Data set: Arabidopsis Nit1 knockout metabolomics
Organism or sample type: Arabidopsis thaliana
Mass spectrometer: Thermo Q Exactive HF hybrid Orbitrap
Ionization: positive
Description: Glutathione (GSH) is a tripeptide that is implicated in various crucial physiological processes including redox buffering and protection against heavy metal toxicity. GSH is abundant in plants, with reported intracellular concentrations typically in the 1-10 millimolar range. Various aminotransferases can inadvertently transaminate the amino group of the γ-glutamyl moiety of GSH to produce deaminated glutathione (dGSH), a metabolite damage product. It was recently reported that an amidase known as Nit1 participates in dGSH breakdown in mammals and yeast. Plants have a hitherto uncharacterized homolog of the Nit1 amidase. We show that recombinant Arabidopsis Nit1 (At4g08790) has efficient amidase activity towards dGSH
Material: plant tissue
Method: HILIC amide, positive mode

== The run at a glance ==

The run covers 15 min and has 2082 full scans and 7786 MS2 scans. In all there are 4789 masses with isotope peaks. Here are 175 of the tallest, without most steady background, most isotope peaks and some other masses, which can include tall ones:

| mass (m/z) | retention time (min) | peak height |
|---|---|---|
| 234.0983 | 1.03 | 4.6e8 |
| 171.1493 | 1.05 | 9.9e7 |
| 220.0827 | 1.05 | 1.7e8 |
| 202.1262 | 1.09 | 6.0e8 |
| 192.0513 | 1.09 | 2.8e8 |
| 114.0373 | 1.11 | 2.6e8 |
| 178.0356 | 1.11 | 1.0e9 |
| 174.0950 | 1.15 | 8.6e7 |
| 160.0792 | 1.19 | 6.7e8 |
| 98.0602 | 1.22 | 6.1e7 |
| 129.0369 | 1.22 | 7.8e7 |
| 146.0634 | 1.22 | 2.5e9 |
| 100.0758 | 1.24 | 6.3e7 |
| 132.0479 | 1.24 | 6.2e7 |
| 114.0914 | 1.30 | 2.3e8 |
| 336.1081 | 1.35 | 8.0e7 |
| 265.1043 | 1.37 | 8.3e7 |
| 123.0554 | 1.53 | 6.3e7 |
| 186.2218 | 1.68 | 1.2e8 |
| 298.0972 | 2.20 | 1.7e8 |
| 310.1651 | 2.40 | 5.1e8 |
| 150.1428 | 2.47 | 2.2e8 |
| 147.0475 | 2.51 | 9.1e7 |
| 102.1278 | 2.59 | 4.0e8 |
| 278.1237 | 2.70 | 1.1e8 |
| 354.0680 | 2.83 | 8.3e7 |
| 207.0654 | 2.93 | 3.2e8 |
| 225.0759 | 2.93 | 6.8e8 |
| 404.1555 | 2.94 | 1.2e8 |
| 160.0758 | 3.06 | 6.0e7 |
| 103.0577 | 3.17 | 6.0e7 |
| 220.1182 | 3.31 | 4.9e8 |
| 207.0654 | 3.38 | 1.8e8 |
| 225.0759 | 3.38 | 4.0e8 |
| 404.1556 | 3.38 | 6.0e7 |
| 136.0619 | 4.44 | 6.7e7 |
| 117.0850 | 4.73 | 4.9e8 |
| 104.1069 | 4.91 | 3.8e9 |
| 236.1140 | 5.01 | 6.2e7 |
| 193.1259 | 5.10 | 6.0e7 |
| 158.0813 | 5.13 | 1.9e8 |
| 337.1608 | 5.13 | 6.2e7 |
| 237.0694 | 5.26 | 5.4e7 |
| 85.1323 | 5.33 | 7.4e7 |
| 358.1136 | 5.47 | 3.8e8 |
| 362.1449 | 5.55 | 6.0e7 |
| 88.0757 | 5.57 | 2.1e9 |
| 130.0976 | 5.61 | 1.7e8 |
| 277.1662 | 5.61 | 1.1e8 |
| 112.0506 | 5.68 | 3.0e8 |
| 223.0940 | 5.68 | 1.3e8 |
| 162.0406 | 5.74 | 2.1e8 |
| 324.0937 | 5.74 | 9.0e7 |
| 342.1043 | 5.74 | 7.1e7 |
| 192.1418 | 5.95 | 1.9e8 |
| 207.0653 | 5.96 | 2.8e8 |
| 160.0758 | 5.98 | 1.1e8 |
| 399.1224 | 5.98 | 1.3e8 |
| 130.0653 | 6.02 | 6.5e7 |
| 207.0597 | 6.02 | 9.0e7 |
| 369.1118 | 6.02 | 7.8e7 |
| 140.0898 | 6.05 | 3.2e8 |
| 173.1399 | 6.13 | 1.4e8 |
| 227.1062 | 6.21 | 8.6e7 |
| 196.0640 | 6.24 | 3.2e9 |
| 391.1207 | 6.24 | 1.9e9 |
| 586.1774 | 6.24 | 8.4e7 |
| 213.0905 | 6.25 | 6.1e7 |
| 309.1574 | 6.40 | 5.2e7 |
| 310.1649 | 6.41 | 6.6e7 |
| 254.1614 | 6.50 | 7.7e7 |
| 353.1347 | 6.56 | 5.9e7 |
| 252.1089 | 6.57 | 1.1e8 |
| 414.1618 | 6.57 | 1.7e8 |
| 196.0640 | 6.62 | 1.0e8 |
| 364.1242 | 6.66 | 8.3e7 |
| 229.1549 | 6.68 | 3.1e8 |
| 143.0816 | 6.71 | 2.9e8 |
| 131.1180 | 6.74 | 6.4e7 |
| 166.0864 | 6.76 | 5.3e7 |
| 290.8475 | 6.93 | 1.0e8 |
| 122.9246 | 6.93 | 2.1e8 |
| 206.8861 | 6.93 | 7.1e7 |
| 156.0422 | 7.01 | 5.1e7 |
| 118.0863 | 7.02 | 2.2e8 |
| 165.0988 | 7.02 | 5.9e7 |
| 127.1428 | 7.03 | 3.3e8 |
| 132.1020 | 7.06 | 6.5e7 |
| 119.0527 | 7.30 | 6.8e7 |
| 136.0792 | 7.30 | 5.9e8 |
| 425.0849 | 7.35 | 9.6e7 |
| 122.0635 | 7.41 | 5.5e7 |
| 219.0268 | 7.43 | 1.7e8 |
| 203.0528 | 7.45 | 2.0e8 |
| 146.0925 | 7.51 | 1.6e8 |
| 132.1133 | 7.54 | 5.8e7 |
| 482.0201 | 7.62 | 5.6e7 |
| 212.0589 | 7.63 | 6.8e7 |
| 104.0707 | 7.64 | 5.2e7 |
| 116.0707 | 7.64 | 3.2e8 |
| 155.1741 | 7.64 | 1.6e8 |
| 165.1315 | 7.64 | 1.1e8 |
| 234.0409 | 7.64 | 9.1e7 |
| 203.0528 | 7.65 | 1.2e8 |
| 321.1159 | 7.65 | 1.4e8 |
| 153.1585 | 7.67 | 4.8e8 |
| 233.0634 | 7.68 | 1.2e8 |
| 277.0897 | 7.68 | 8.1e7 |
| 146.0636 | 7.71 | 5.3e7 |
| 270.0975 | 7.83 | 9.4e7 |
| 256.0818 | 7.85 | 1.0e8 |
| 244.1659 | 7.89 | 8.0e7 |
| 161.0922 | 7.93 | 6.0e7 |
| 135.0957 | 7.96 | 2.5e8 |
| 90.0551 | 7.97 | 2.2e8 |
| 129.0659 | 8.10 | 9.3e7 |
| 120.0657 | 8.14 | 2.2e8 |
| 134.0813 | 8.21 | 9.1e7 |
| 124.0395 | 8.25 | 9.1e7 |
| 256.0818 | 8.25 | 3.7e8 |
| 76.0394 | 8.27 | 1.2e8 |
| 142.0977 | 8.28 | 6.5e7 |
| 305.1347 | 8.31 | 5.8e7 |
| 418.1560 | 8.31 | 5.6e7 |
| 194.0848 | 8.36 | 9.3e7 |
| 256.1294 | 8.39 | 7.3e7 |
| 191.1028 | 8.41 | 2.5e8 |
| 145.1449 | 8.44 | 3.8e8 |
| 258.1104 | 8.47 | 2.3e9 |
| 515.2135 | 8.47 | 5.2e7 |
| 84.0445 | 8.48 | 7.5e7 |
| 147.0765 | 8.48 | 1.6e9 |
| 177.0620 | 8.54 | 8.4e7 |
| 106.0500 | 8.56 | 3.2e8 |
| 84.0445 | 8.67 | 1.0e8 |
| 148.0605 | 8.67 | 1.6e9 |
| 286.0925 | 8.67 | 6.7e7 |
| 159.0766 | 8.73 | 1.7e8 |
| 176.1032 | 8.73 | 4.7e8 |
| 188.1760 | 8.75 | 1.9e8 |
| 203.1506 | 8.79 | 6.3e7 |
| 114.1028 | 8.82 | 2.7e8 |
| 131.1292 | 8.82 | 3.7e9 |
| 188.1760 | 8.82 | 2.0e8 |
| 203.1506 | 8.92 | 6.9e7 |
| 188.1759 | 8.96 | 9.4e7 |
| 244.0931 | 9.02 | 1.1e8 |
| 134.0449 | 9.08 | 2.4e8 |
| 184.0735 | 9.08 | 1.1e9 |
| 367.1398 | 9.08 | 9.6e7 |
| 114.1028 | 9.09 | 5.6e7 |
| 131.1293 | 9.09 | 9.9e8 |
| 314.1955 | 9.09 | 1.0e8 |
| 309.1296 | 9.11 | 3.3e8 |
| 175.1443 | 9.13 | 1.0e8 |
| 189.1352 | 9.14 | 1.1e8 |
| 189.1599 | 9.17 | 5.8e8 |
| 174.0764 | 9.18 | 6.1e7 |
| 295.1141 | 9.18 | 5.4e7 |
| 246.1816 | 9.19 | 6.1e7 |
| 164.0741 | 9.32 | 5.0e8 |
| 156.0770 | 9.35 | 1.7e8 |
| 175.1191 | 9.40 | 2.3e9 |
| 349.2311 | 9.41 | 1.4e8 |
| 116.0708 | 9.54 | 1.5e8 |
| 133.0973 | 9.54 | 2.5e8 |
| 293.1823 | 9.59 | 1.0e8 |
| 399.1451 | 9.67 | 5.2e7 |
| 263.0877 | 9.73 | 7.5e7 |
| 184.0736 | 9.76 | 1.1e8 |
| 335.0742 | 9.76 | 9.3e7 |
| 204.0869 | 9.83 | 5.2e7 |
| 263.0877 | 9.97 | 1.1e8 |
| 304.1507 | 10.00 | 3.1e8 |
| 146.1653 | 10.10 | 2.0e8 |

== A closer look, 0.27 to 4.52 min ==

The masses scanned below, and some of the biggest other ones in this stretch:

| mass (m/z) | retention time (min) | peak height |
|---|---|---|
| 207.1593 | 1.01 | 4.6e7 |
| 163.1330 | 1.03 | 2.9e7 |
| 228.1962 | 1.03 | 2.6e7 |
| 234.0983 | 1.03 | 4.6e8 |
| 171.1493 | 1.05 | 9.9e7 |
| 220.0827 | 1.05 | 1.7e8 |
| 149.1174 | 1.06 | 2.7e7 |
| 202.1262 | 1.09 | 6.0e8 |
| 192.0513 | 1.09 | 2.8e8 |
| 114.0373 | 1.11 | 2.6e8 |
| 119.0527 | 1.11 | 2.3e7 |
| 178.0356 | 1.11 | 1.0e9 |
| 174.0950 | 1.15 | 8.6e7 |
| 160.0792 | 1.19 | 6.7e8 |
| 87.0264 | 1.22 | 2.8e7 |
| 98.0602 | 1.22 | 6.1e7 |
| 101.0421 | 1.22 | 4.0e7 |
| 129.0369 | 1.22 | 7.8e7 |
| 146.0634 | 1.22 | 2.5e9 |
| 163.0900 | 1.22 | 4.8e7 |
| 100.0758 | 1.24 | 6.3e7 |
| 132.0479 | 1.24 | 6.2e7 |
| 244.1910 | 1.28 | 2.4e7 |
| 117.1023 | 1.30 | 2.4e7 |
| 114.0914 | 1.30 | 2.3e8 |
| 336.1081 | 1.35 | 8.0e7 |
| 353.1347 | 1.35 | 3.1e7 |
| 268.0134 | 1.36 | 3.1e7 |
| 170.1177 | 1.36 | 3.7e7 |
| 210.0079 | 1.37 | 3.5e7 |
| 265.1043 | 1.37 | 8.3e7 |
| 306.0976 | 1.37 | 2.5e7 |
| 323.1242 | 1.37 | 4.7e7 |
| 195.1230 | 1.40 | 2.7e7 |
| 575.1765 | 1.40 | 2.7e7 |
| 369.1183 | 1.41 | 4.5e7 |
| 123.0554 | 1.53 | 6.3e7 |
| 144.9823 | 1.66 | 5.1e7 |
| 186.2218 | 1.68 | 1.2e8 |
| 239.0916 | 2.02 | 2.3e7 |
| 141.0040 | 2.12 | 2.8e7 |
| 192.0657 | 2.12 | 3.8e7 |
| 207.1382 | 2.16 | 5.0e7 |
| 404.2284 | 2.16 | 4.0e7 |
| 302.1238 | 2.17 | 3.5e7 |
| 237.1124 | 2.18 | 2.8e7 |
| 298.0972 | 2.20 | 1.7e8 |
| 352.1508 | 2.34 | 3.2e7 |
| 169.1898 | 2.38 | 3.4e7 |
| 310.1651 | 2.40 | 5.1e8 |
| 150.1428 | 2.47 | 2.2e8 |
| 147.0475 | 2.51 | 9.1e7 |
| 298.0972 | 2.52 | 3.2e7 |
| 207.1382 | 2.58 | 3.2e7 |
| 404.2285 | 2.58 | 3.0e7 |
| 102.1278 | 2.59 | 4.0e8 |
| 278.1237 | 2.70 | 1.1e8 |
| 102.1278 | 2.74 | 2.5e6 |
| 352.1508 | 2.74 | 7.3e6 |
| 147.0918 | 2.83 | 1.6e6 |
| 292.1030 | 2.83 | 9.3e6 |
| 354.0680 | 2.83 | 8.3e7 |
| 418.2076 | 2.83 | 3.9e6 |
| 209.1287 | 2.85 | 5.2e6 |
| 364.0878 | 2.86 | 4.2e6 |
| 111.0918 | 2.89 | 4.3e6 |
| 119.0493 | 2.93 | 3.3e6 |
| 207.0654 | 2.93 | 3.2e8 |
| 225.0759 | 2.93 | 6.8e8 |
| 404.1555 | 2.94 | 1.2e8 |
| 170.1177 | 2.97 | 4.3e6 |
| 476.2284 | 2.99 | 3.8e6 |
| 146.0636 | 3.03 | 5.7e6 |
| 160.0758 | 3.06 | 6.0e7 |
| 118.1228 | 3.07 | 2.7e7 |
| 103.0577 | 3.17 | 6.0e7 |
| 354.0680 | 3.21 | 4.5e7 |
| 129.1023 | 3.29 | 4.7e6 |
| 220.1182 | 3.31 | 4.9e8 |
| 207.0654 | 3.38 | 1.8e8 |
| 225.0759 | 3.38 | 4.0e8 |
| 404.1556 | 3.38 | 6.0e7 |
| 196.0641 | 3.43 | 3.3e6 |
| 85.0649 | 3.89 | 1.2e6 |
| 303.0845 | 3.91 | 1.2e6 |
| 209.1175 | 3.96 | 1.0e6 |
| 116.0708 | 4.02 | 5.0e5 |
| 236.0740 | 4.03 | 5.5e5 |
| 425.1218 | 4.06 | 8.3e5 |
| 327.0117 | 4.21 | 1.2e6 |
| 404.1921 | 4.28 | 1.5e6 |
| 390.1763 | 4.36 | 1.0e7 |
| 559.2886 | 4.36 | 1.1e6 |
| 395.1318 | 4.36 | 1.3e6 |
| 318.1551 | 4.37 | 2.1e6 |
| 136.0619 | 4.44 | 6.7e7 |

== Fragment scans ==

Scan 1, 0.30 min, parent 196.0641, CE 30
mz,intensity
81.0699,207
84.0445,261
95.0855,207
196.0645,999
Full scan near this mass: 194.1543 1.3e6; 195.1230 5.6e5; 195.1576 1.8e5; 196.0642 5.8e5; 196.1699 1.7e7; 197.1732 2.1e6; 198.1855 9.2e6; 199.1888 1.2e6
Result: [M+H]+ of C6H13NO4S, probably MES, O=S(=O)(O)CCN1CCOCC1. This scan alone may not settle the call. The spectrum may be mixed.
Annotated peaks:
81.0699 C6H9+
84.0445 C4H6NO+
196.0645 precursor
Ranked candidates for C6H13NO4S [M+H]+:
MES, O=S(=O)(O)CCN1CCOCC1, p=88%
other, p=12%

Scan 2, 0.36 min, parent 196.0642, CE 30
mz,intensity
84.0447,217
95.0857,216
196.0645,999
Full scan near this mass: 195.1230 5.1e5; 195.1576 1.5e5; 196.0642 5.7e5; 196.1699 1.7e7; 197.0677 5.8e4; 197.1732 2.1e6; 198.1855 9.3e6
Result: Likely formula C6H13NO4S ([M+H]+, ion C6H14NO4S+). This scan alone may not settle the call. The spectrum may be mixed.
Annotated peaks:
84.0447 C4H6NO+
196.0645 precursor
Ranked candidates for C6H13NO4S [M+H]+:
MES, O=S(=O)(O)CCN1CCOCC1, p=10%
other, p=90%

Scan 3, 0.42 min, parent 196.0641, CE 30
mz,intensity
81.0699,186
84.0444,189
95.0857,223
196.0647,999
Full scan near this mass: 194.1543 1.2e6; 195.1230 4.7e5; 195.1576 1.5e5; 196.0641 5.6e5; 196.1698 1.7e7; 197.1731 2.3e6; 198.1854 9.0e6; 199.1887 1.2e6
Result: Likely formula C6H13NO4S ([M+H]+, ion C6H14NO4S+). This scan alone may not settle the call. The spectrum may be mixed.
Annotated peaks:
81.0699 C6H9+
84.0444 C4H6NO+
196.0647 precursor
Ranked candidates for C6H13NO4S [M+H]+:
MES, O=S(=O)(O)CCN1CCOCC1, p=10%
other, p=90%

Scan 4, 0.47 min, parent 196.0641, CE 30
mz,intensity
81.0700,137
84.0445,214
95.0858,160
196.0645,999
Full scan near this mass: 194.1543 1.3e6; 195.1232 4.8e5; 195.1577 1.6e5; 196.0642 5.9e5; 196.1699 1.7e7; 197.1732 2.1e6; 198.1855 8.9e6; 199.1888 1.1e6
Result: [M+H]+ of C6H13NO4S, probably MES, O=S(=O)(O)CCN1CCOCC1. This scan alone may not settle the call. The spectrum may be mixed.
Annotated peaks:
81.0700 C6H9+
84.0445 C4H6NO+
196.0645 precursor
Ranked candidates for C6H13NO4S [M+H]+:
MES, O=S(=O)(O)CCN1CCOCC1, p=88%
other, p=12%

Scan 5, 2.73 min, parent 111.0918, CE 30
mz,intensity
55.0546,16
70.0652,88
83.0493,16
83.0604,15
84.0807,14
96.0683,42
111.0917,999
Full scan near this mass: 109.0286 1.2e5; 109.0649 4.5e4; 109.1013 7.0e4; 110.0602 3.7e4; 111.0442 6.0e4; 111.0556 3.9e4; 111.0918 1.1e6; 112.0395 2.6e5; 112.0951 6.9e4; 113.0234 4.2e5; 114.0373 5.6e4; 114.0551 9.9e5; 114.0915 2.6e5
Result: Ion formula C6H11N2+; adduct and structure open.
Annotated peaks:
55.0546 C4H7+ (C2H4N2 lost)
70.0652 C4H8N+ (C2H3N lost)
83.0604 C4H7N2+ (C2H4 lost)
84.0807 C5H10N+ (HCN lost)
111.0917 precursor

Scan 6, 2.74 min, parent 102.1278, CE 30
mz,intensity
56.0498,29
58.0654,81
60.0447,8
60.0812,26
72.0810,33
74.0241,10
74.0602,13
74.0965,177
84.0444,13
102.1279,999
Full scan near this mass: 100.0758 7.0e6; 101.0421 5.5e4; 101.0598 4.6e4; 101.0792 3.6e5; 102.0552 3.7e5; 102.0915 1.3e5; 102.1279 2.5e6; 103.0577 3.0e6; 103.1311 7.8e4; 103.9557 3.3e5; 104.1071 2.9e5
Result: Likely formula C6H15N ([M+H]+, ion C6H16N+). Class: Organonitrogen compounds.
Annotated peaks:
58.0654 C3H8N+ (C3H8 lost)
60.0812 C3H10N+ (C3H6 lost)
72.0810 C4H10N+ (C2H6 lost)
74.0965 C4H12N+ (C2H4 lost)
102.1279 precursor
Ranked candidates for C6H15N [M+H]+:
Triethylamine, CCN(CC)CC, p=45%
other, p=55%

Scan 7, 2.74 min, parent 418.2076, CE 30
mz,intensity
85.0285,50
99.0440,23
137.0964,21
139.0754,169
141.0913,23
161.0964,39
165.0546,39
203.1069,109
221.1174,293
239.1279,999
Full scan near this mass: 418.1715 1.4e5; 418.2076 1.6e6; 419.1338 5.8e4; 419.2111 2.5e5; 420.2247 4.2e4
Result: Likely formula C19H28O9 ([M+NH4]+, ion C19H32NO9+).
Annotated peaks:
85.0285 C4H5O2+
139.0754 C8H11O2+
203.1069 C13H15O2+
221.1174 C13H17O3+
239.1279 C13H19O4+
Ranked candidates for C19H28O9 [M+NH4]+:
CC(=O)C=CC12OC1(C)C(=O)C(OC1OC(CO)C(O)C(O)C1O)CC2(C)C, p=21%
Hexose +, CC1=CC(=O)CC(C)(C)C1(O)C=CC(=O)COC1OC(CO)C(O)C(O)C1O, p=8%
CC(=O)C=CC12OC1(C)C(OC1OC(CO)C(O)C(O)C1O)C(=O)CC2(C)C (in silico), p=6%
other, p=65%

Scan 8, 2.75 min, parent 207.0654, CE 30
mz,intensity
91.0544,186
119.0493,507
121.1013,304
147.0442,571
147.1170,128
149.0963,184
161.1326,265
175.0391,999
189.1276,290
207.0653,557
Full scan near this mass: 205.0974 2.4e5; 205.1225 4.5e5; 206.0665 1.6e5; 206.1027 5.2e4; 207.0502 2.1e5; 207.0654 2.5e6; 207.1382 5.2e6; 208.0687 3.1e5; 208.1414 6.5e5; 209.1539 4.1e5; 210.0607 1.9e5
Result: Ion formula C11H11O4+; adduct and structure open.
Annotated peaks:
91.0544 C7H7+
119.0493 C8H7O+ (C3H4O3 lost)
147.0442 C9H7O2+ (C2H4O2 lost)
175.0391 C10H7O3+ (CH4O lost)
207.0653 precursor

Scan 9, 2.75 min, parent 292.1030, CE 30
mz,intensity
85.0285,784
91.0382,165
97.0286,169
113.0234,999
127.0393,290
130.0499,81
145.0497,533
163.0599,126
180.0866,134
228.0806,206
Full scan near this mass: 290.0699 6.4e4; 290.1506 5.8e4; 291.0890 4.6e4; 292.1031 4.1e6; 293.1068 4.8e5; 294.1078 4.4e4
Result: Likely formula C11H14O8 ([M+NH4]+, ion C11H18NO8+).
Annotated peaks:
85.0285 C4H5O2+
91.0382 C3H7O3+
97.0286 C5H5O2+
113.0234 C5H5O3+
127.0393 C6H7O3+
145.0497 C6H9O4+
163.0599 C6H11O5+
180.0866 C6H14NO5+
Ranked candidates for C11H14O8 [M+NH4]+:
O=C(OC1OC(CO)C(O)C(O)C1O)c1ccco1 (in silico), p=14%
Erigeroside, O=c1ccocc1OC1OC(CO)C(O)C(O)C1O, p=11%
other, p=75%

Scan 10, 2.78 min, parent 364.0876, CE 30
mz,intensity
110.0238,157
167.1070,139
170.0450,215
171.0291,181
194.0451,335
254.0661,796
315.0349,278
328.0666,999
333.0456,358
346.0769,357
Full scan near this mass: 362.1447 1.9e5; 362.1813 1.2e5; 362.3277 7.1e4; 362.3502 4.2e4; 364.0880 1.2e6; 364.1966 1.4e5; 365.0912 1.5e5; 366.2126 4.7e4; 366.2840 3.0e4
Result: Best ion formula, uncertain: C13H18NO11+.
Annotated peaks:
110.0238 C5H4NO2+
167.1070 C10H15O2+
170.0450 C7H8NO4+
171.0291 C7H7O5+
194.0451 C9H8NO4+
254.0661 C11H12NO6+
315.0349 C12H11O10+
328.0666 C13H14NO9+ (2 H2O lost)
333.0456 C12H13O11+ (CH5N lost)
346.0769 C13H16NO10+ (H2O lost)

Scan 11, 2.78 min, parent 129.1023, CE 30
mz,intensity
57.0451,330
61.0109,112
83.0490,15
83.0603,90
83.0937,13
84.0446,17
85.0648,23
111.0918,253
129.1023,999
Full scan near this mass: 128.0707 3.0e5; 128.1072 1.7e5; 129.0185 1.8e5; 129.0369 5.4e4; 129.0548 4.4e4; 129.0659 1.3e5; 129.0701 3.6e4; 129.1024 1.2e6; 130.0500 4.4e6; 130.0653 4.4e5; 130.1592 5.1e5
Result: Ion formula C6H13N2O+; adduct and structure open.
Annotated peaks:
57.0451 C2H5N2+ (C4H8O lost)
83.0490 C5H7O+ (CH6N2 lost)
83.0603 C4H7N2+ (C2H6O lost)
84.0446 C4H6NO+ (C2H7N lost)
111.0918 C6H11N2+ (H2O lost)
129.1023 precursor

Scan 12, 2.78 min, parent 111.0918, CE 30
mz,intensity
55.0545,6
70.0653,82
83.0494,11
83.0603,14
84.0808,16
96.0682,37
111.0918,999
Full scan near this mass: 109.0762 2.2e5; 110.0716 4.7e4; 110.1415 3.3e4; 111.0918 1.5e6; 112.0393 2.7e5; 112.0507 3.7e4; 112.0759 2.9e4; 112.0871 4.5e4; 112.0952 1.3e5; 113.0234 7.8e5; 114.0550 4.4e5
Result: Ion formula C6H11N2+; adduct and structure open.
Annotated peaks:
55.0545 C4H7+ (C2H4N2 lost)
70.0653 C4H8N+ (C2H3N lost)
83.0603 C4H7N2+ (C2H4 lost)
84.0808 C5H10N+ (HCN lost)
111.0918 precursor

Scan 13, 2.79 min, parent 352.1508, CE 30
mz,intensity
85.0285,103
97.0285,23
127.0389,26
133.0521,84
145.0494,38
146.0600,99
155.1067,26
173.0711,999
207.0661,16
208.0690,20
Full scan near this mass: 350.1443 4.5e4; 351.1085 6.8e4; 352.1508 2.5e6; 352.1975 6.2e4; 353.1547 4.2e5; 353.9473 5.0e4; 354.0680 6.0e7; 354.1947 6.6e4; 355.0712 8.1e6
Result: Likely formula C16H18N2O6 ([M+NH4]+, ion C16H22N3O6+).
Annotated peaks:
85.0285 C4H5O2+
146.0600 C9H8NO+
173.0711 C10H9N2O+
Ranked candidates for C16H18N2O6 [M+NH4]+:
Cappariloside A, N#CCc1c[nH]c2cccc(OC3OC(CO)C(O)C(O)C3O)c12, p=23%
N#CCc1c[nH]c2cc(OC3OC(CO)C(O)C(O)C3O)ccc12, p=8%
other, p=69%

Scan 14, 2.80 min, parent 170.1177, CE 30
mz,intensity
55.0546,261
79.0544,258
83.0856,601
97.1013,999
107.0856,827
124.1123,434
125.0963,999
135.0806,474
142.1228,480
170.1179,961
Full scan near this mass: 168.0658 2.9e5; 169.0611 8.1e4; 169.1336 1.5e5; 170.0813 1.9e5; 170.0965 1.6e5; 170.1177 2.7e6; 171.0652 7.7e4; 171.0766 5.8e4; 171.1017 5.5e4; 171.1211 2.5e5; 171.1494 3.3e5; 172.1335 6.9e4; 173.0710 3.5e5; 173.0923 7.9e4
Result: Ion formula C9H16NO2+; adduct and structure open.
Annotated peaks:
55.0546 C4H7+
79.0544 C6H7+ (C3H9NO2 lost)
83.0856 C6H11+ (C3H5NO2 lost)
97.1013 C7H13+ (C2H3NO2 lost)
107.0856 C8H11+ (CH5NO2 lost)
124.1123 C8H14N+ (CH2O2 lost)
125.0963 C8H13O+ (CH3NO lost)
135.0806 C9H11O+ (H2O + NH3 lost)
142.1228 C8H16NO+ (CO lost)
170.1179 precursor

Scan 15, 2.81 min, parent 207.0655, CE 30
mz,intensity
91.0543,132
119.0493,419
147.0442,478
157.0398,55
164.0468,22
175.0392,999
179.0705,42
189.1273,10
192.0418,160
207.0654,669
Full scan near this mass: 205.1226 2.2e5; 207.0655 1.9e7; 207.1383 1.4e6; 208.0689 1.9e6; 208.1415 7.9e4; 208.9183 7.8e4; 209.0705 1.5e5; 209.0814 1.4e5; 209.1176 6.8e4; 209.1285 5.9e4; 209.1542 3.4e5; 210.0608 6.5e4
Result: Ion formula C11H11O4+; adduct and structure open. May be an in-source fragment.
Annotated peaks:
91.0543 C7H7+
119.0493 C8H7O+ (C3H4O3 lost)
147.0442 C9H7O2+ (C2H4O2 lost)
175.0392 C10H7O3+ (CH4O lost)
179.0705 C10H11O3+ (CO lost)
192.0418 C10H8O4+•
207.0654 precursor

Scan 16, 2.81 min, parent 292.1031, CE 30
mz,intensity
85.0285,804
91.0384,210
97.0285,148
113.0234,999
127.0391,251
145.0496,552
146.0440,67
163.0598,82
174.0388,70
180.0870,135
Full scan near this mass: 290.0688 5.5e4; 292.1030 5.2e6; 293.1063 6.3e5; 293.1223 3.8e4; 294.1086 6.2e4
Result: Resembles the [M+NH4]+ spectrum of Arbutin (OCC1OC(Oc2ccc(O)cc2)C(O)C(O)C1O, m/z 290.1234); the precursor differs by +O -CH2. (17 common, 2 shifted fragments) Ion C11H18NO8+, neutral C11H14O8. The link is tentative.
Annotated peaks:
85.0285 C4H5O2+
91.0384 C3H7O3+
97.0285 C5H5O2+
113.0234 C5H5O3+
127.0391 C6H7O3+
145.0496 C6H9O4+
146.0440 C5H8NO4+
163.0598 C6H11O5+
180.0870 C6H14NO5+

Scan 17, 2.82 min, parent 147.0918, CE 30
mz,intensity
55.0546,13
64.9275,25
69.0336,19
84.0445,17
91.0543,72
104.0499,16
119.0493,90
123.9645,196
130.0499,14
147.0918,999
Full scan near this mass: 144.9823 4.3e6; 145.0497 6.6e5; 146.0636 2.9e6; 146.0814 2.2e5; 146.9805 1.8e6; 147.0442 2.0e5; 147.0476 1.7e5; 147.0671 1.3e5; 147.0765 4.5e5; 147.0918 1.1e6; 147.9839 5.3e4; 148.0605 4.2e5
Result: Best ion formula, uncertain: C9H11N2+. This ion alone may not settle the call. The spectrum may be mixed.

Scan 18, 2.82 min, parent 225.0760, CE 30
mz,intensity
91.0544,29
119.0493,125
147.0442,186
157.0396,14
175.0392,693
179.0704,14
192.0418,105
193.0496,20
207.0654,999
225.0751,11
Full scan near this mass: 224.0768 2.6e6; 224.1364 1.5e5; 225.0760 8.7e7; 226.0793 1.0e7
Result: C11H12O5, seen as [M+H]+. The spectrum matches Sinapic acid, COc1cc(C=CC(=O)O)cc(OC)c1O (MSI level 2).
Annotated peaks:
91.0544 C7H7+ benzyl/tropylium
119.0493 C8H7O+
147.0442 C9H7O2+ coumaroyl acylium
175.0392 C10H7O3+
179.0704 C10H11O3+ (CH2O2 lost)
192.0418 C10H8O4+•
207.0654 C11H11O4+ (H2O lost)
225.0751 precursor

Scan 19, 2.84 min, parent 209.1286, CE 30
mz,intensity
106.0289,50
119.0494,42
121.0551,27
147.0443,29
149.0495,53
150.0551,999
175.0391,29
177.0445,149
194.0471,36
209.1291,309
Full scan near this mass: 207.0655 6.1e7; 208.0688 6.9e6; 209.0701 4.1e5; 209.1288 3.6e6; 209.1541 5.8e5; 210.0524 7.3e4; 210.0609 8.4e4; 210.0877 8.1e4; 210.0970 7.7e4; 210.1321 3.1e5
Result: Tentatively Nicotinoylcholine, C[N+](C)(C)CCOC(=O)c1cccnc1 or a related isomer (C11H17N2O2, [M]+). Class: Pyridines and derivatives.
Annotated peaks:
106.0289 C6H4NO+
119.0494 C8H7O+ (C3H10N2O lost)
150.0551 C8H8NO2+ (C3H9N lost)
209.1291 precursor

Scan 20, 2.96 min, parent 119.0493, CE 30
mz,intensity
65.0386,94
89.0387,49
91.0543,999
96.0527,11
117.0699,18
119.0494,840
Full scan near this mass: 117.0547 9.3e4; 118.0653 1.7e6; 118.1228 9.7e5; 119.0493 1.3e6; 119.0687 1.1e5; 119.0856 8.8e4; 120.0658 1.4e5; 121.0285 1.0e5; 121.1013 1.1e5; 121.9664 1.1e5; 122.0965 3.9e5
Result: Appears at about the same time as scan 18, which has this ion among its fragments, so it may be a piece formed before the scan. Without that clue: Ion formula C8H7O+; adduct and structure open.
Annotated peaks:
65.0386 C5H5+ (C3H2O lost)
89.0387 C7H5+ (CH2O lost)
91.0543 C7H7+ (CO lost)
119.0494 precursor

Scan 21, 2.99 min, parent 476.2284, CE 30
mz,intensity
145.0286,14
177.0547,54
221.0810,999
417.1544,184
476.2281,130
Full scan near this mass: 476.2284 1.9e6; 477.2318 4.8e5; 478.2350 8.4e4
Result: Best ion formula, uncertain: C25H34NO8+.
Annotated peaks:
177.0547 C10H9O3+
221.0810 C12H13O4+
417.1544 C22H25O8+ (C3H9N lost)
476.2281 precursor

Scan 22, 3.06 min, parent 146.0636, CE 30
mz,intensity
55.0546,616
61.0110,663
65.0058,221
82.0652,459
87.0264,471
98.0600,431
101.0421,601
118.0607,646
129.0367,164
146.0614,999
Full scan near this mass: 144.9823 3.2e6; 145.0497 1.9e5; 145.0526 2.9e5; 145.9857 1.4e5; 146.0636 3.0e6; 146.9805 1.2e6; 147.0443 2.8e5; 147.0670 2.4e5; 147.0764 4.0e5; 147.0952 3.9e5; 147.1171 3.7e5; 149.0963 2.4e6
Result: Precursor loses NH3 to 129.0367, CH3NO to 101.0421, CH4S to 98.0600. Low-mass fragments fit 98.0600 C5H8NO+, 82.0652 C5H8N+, 55.0546 C4H7+.

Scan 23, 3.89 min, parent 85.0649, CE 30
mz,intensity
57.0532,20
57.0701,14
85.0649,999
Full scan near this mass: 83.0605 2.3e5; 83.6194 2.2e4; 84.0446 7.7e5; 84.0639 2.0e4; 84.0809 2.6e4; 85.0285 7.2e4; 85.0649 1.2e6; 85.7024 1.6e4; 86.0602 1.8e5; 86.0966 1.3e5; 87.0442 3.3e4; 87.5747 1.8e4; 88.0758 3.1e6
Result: Best ion formula, uncertain: C5H9O+.

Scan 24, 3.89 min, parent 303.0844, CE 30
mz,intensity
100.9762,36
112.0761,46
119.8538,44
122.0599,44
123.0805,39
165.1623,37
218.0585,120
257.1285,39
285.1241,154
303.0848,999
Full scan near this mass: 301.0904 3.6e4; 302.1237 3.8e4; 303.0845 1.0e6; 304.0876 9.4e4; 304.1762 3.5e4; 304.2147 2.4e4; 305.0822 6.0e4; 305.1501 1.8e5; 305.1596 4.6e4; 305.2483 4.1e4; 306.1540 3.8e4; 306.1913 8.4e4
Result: Ion formula C11H20KO7+; adduct and structure open. This ion alone may not settle the call.

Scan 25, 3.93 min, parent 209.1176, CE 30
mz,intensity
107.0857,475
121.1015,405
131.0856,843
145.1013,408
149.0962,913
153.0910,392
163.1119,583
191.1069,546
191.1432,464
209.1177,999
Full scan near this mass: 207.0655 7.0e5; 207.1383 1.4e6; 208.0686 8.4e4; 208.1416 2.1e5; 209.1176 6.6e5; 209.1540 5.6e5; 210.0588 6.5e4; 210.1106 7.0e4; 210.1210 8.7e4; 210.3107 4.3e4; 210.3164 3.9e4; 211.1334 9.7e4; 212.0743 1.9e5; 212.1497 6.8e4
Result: Tentatively 12-hydroxyjasmonic acid, O=C(O)CC1CCC(=O)C1CC=CCCO or a related isomer (C12H18O4, [M+H-H2O]+).
Annotated peaks:
107.0857 C8H11+
121.1015 C9H13+ (C3H4O3 lost)
131.0856 C10H11+ (C2H6O3 lost)
145.1013 C11H13+ (CH2O2 + H2O lost)
149.0962 C10H13O+ (C2H4O2 lost)
153.0910 C9H13O2+ (C3H4O lost)
163.1119 C11H15O+ (CH2O2 lost)
191.1069 C12H15O2+ (H2O lost)
209.1177 precursor
Ranked candidates for C12H18O4 [M+H-H2O]+:
12-hydroxyjasmonic acid, O=C(O)CC1CCC(=O)C1CC=CCCO, p=20%
4'-hydroxyjasmonic acid, CC(O)C=CCC1C(=O)CCC1CC(=O)O, p=6%
other, p=74%

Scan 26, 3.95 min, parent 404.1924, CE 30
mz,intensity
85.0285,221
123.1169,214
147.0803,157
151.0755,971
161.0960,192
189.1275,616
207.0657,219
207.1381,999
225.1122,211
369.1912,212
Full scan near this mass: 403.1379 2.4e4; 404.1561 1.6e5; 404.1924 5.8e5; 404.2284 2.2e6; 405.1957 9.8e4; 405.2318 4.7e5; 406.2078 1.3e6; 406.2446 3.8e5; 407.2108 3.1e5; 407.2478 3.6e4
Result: Likely formula C18H26O9 ([M+NH4]+, ion C18H30NO9+). The spectrum may be mixed.
Annotated peaks:
85.0285 C4H5O2+
123.1169 C9H15+
147.0803 C10H11O+
151.0755 C9H11O2+
161.0960 C11H13O+
189.1275 C13H17O+
207.0657 C11H11O4+
207.1381 C13H19O2+
225.1122 C12H17O4+

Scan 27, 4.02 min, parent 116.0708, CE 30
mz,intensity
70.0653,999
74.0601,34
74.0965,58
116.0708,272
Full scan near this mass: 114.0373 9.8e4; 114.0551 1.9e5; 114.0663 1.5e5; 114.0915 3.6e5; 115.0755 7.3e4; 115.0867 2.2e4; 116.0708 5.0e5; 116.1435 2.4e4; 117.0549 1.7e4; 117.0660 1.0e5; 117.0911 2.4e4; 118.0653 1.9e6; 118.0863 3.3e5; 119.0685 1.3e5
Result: Likely formula C5H9NO2 ([M+H]+, ion C5H10NO2+).
Annotated peaks:
70.0653 C4H8N+ (CH2O2 lost)
116.0708 precursor
Ranked candidates for C5H9NO2 [M+H]+:
Proline, O=C(O)C1CCCN1, p=36%
other, p=64%

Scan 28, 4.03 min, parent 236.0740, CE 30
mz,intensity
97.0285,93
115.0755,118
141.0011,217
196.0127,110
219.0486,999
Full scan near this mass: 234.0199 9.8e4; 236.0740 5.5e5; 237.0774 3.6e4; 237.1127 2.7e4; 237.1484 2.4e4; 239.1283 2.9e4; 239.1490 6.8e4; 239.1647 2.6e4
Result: Ion formula C12H14NO2S+; adduct and structure open. This scan alone may not settle the call.
Annotated peaks:
97.0285 C5H5O2+
115.0755 C6H11O2+
141.0011 C6H5O2S+ (C6H9N lost)
219.0486 C12H11O2S+ (NH3 lost)

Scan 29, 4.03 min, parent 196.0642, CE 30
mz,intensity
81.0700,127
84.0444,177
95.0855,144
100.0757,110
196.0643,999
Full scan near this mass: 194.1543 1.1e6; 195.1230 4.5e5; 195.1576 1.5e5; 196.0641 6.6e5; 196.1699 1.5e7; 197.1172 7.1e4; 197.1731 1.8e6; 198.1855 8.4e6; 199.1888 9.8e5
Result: [M+H]+ of C6H13NO4S, probably MES, O=S(=O)(O)CCN1CCOCC1. The spectrum may be mixed.
Annotated peaks:
81.0700 C6H9+
84.0444 C4H6NO+
100.0757 C5H10NO+ methylene-morpholinium
196.0643 precursor
Ranked candidates for C6H13NO4S [M+H]+:
MES, O=S(=O)(O)CCN1CCOCC1, p=75%
other, p=25%

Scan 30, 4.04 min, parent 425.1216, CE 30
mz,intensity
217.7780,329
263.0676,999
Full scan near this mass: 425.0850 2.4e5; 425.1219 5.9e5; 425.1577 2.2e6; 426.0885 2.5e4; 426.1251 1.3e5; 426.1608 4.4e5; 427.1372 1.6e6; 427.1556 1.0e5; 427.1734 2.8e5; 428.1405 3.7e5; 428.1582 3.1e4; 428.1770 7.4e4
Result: Likely formula C18H26O9 ([M+K]+, ion C18H26KO9+). This ion alone may not settle the call. The spectrum may be mixed.
Annotated peaks:
263.0676 C12H16KO4+

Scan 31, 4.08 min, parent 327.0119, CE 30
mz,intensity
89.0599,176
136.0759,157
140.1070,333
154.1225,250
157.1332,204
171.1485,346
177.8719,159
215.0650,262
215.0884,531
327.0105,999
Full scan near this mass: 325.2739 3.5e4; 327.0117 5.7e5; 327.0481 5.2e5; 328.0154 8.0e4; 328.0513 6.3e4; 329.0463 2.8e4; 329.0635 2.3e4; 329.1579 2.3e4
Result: Ion formula C11H12KO9+; adduct and structure open. This ion alone may not settle the call.

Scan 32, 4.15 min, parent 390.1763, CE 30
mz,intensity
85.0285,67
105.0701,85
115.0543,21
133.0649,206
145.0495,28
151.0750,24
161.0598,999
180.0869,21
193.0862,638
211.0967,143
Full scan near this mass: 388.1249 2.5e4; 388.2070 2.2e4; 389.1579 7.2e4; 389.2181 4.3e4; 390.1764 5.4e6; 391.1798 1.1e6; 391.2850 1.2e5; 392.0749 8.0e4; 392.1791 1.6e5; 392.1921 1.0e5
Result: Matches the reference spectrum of Syringin. Formula C17H24O9, ion [M+NH4]+, structure COc1cc(C=CCO)cc(OC)c1OC1OC(CO)C(O)C(O)C1O. Isomers are not excluded.
Annotated peaks:
85.0285 C4H5O2+
105.0701 C8H9+
115.0543 C9H7+
133.0649 C9H9O+
145.0495 C6H9O4+
151.0750 C9H11O2+
161.0598 C10H9O2+
193.0862 C11H13O3+
211.0967 C11H15O4+

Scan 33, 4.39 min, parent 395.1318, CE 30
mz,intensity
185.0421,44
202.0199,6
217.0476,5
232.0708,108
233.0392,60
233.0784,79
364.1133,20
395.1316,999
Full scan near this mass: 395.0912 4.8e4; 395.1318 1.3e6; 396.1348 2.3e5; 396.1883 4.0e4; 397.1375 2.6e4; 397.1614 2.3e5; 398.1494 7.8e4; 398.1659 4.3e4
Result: This mass peaks at the same time as that of scan 32, and together they fit one molecule, C17H24O9, as [M+NH4]+ there and [M+Na]+ here. Likely Syringin, COc1cc(C=CCO)cc(OC)c1OC1OC(CO)C(O)C(O)C1O or a close isomer (C17H24O9, [M+Na]+).
Annotated peaks:
185.0421 C6H10NaO5+
217.0476 C10H10NaO4+
232.0708 C11H13NaO4+•
233.0784 C11H14NaO4+
364.1133 C16H21NaO8+•
395.1316 precursor

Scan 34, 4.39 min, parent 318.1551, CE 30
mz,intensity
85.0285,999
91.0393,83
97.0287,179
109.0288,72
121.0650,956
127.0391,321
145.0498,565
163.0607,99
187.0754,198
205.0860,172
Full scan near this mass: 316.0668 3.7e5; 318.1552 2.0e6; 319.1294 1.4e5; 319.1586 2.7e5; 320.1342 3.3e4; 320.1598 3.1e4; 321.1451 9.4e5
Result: Tentatively Salidroside, OCC1OC(OCCc2ccc(O)cc2)C(O)C(O)C1O or a related isomer (C14H20O7, [M+NH4]+). Class: Organooxygen compounds.
Annotated peaks:
85.0285 C4H5O2+
91.0393 C3H7O3+
97.0287 C5H5O2+
109.0288 C6H5O2+
121.0650 C8H9O+
127.0391 C6H7O3+
145.0498 C6H9O4+
163.0607 C6H11O5+
187.0754 C12H11O2+
205.0860 C12H13O3+

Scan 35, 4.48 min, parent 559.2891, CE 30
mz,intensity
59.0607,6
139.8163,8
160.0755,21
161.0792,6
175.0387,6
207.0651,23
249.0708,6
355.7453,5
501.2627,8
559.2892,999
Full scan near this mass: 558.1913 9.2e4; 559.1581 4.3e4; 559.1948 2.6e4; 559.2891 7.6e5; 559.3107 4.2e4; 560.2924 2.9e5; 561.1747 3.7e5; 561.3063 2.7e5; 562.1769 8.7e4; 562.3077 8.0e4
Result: Low-mass fragments fit 160.0755 C10H10NO+, 59.0607 C2H7N2+.

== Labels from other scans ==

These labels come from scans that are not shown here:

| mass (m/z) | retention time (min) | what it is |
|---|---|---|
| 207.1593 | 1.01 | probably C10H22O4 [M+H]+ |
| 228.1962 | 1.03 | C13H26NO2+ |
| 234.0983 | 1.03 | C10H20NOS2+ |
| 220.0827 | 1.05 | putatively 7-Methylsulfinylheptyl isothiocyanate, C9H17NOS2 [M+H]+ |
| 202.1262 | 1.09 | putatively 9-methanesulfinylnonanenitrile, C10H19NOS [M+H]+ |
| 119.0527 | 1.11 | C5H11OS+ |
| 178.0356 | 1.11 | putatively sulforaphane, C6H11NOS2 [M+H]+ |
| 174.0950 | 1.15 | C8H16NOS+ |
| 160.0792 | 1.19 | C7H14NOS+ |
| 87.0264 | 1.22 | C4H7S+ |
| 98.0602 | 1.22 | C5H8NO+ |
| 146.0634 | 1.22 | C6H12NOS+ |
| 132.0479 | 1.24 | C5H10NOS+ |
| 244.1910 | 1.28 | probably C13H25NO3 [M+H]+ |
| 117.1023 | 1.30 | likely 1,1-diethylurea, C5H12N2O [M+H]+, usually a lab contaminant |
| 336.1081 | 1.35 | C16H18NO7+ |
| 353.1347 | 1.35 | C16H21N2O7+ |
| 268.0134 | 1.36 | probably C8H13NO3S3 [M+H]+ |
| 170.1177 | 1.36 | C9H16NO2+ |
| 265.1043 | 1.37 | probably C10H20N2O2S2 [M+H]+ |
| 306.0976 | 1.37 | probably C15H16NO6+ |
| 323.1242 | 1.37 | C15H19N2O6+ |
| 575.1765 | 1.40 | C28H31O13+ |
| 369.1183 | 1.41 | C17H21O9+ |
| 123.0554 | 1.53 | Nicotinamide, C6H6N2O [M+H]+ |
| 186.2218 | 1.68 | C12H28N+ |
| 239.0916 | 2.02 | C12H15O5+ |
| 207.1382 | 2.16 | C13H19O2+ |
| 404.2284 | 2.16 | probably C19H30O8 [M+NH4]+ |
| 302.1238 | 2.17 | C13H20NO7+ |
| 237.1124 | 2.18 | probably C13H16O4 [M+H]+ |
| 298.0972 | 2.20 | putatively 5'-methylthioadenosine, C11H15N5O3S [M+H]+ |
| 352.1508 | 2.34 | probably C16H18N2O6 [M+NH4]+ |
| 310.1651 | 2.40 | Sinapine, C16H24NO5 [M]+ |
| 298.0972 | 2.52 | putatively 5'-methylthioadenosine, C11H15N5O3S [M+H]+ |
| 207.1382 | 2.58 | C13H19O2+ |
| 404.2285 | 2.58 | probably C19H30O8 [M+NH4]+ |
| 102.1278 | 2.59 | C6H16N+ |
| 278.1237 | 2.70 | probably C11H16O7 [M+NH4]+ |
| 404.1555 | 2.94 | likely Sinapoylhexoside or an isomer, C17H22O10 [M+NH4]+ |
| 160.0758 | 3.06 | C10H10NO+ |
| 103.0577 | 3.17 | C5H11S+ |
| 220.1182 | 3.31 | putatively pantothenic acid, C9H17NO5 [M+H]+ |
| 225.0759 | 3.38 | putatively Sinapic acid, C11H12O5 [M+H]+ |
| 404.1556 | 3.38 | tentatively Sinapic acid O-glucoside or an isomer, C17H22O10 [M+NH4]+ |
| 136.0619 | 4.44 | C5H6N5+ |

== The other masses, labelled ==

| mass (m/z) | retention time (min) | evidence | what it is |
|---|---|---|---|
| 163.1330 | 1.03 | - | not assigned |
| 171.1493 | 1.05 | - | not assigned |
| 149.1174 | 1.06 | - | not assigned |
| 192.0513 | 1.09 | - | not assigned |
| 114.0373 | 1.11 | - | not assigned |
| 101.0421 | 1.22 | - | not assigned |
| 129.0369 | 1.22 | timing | probably [M+H-NH3]+ of the molecule that gives 146.0634 (C6H11NOS) |
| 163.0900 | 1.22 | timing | probably [M+NH4]+ of the molecule that gives 146.0634 (C6H11NOS) |
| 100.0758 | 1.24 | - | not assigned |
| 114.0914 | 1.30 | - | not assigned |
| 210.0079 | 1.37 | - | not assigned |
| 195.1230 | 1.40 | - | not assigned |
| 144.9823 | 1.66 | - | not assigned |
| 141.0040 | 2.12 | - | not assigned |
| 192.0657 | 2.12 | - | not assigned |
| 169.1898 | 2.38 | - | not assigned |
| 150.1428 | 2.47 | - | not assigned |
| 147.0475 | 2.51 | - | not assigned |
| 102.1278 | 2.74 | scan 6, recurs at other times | probably C6H15N [M+H]+ (perhaps background, or a peak's tail) |
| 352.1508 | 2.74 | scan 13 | probably C16H18N2O6 [M+NH4]+ |
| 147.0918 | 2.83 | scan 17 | tentatively C9H11N2+ (the spectrum may be mixed) |
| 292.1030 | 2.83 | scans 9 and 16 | probably C11H14O8 [M+NH4]+ |
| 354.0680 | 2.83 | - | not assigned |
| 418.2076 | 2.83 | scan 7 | probably C19H28O9 [M+NH4]+ |
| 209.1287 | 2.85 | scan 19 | tentatively Nicotinoylcholine or an isomer, C11H17N2O2 [M]+ |
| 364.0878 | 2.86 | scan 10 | tentatively C13H18NO11+ |
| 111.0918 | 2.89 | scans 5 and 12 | C6H11N2+ |
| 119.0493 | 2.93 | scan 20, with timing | C8H7O+, probably an in-source fragment of the molecule that gives 225.0759 (putatively Sinapic acid) |
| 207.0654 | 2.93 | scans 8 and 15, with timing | probably [M+H-H2O]+ of the molecule that gives 225.0759 (putatively Sinapic acid) |
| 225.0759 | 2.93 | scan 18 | putatively Sinapic acid, C11H12O5 [M+H]+ |
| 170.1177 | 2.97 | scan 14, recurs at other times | C9H16NO2+ (perhaps background, or a peak's tail) |
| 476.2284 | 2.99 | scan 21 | tentatively C25H34NO8+ |
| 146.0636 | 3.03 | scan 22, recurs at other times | not assigned (perhaps background, or a peak's tail) |
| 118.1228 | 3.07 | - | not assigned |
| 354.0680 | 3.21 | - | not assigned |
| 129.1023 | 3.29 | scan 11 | C6H13N2O+ |
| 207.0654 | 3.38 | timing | probably [M+H-H2O]+ of the molecule that gives 225.0759 (putatively Sinapic acid) |
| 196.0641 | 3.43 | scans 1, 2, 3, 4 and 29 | likely MES, C6H13NO4S [M+H]+ (the spectrum may be mixed), usually a lab contaminant |
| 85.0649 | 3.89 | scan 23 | tentatively C5H9O+ |
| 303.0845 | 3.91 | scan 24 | probably C11H20KO7+ |
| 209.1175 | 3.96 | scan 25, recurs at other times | tentatively 12-hydroxyjasmonic acid or an isomer, C12H18O4 [M+H-H2O]+ (perhaps background, or a peak's tail) |
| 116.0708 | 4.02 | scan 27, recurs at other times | probably C5H9NO2 [M+H]+ (perhaps background, or a peak's tail) |
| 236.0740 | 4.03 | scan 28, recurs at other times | probably C12H14NO2S+ (perhaps background, or a peak's tail) |
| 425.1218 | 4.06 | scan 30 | probably C18H26O9 [M+K]+ (the spectrum may be mixed) |
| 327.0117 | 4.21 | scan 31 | probably C11H12KO9+ |
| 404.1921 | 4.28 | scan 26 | probably C18H26O9 [M+NH4]+ (the spectrum may be mixed) |
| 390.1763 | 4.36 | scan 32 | putatively Syringin or an isomer, C17H24O9 [M+NH4]+ |
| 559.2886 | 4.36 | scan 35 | not assigned |
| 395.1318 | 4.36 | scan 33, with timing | probably [M+Na]+ of the molecule that gives 390.1763 (putatively Syringin or an isomer) |
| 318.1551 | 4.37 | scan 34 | tentatively Salidroside or an isomer, C14H20O7 [M+NH4]+ |

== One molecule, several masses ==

- At 1.22 min, 3 masses probably come from one molecule, C6H11NOS: 146.0634 [M+H]+, 163.0900 [M+NH4]+ and 129.0369 [M+H-NH3]+.
- At 2.93 min, 3 masses probably come from one molecule, putatively Sinapic acid (C11H12O5): 225.0759 [M+H]+, 207.0654 [M+H-H2O]+ and 119.0493 fragment.
- At 3.38 min, 2 masses probably come from one molecule, putatively Sinapic acid (C11H12O5): 225.0759 [M+H]+ and 207.0654 [M+H-H2O]+.
- At 4.36 min, 2 masses probably come from one molecule, putatively Syringin or an isomer (C17H24O9): 390.1763 [M+NH4]+ and 395.1318 [M+Na]+.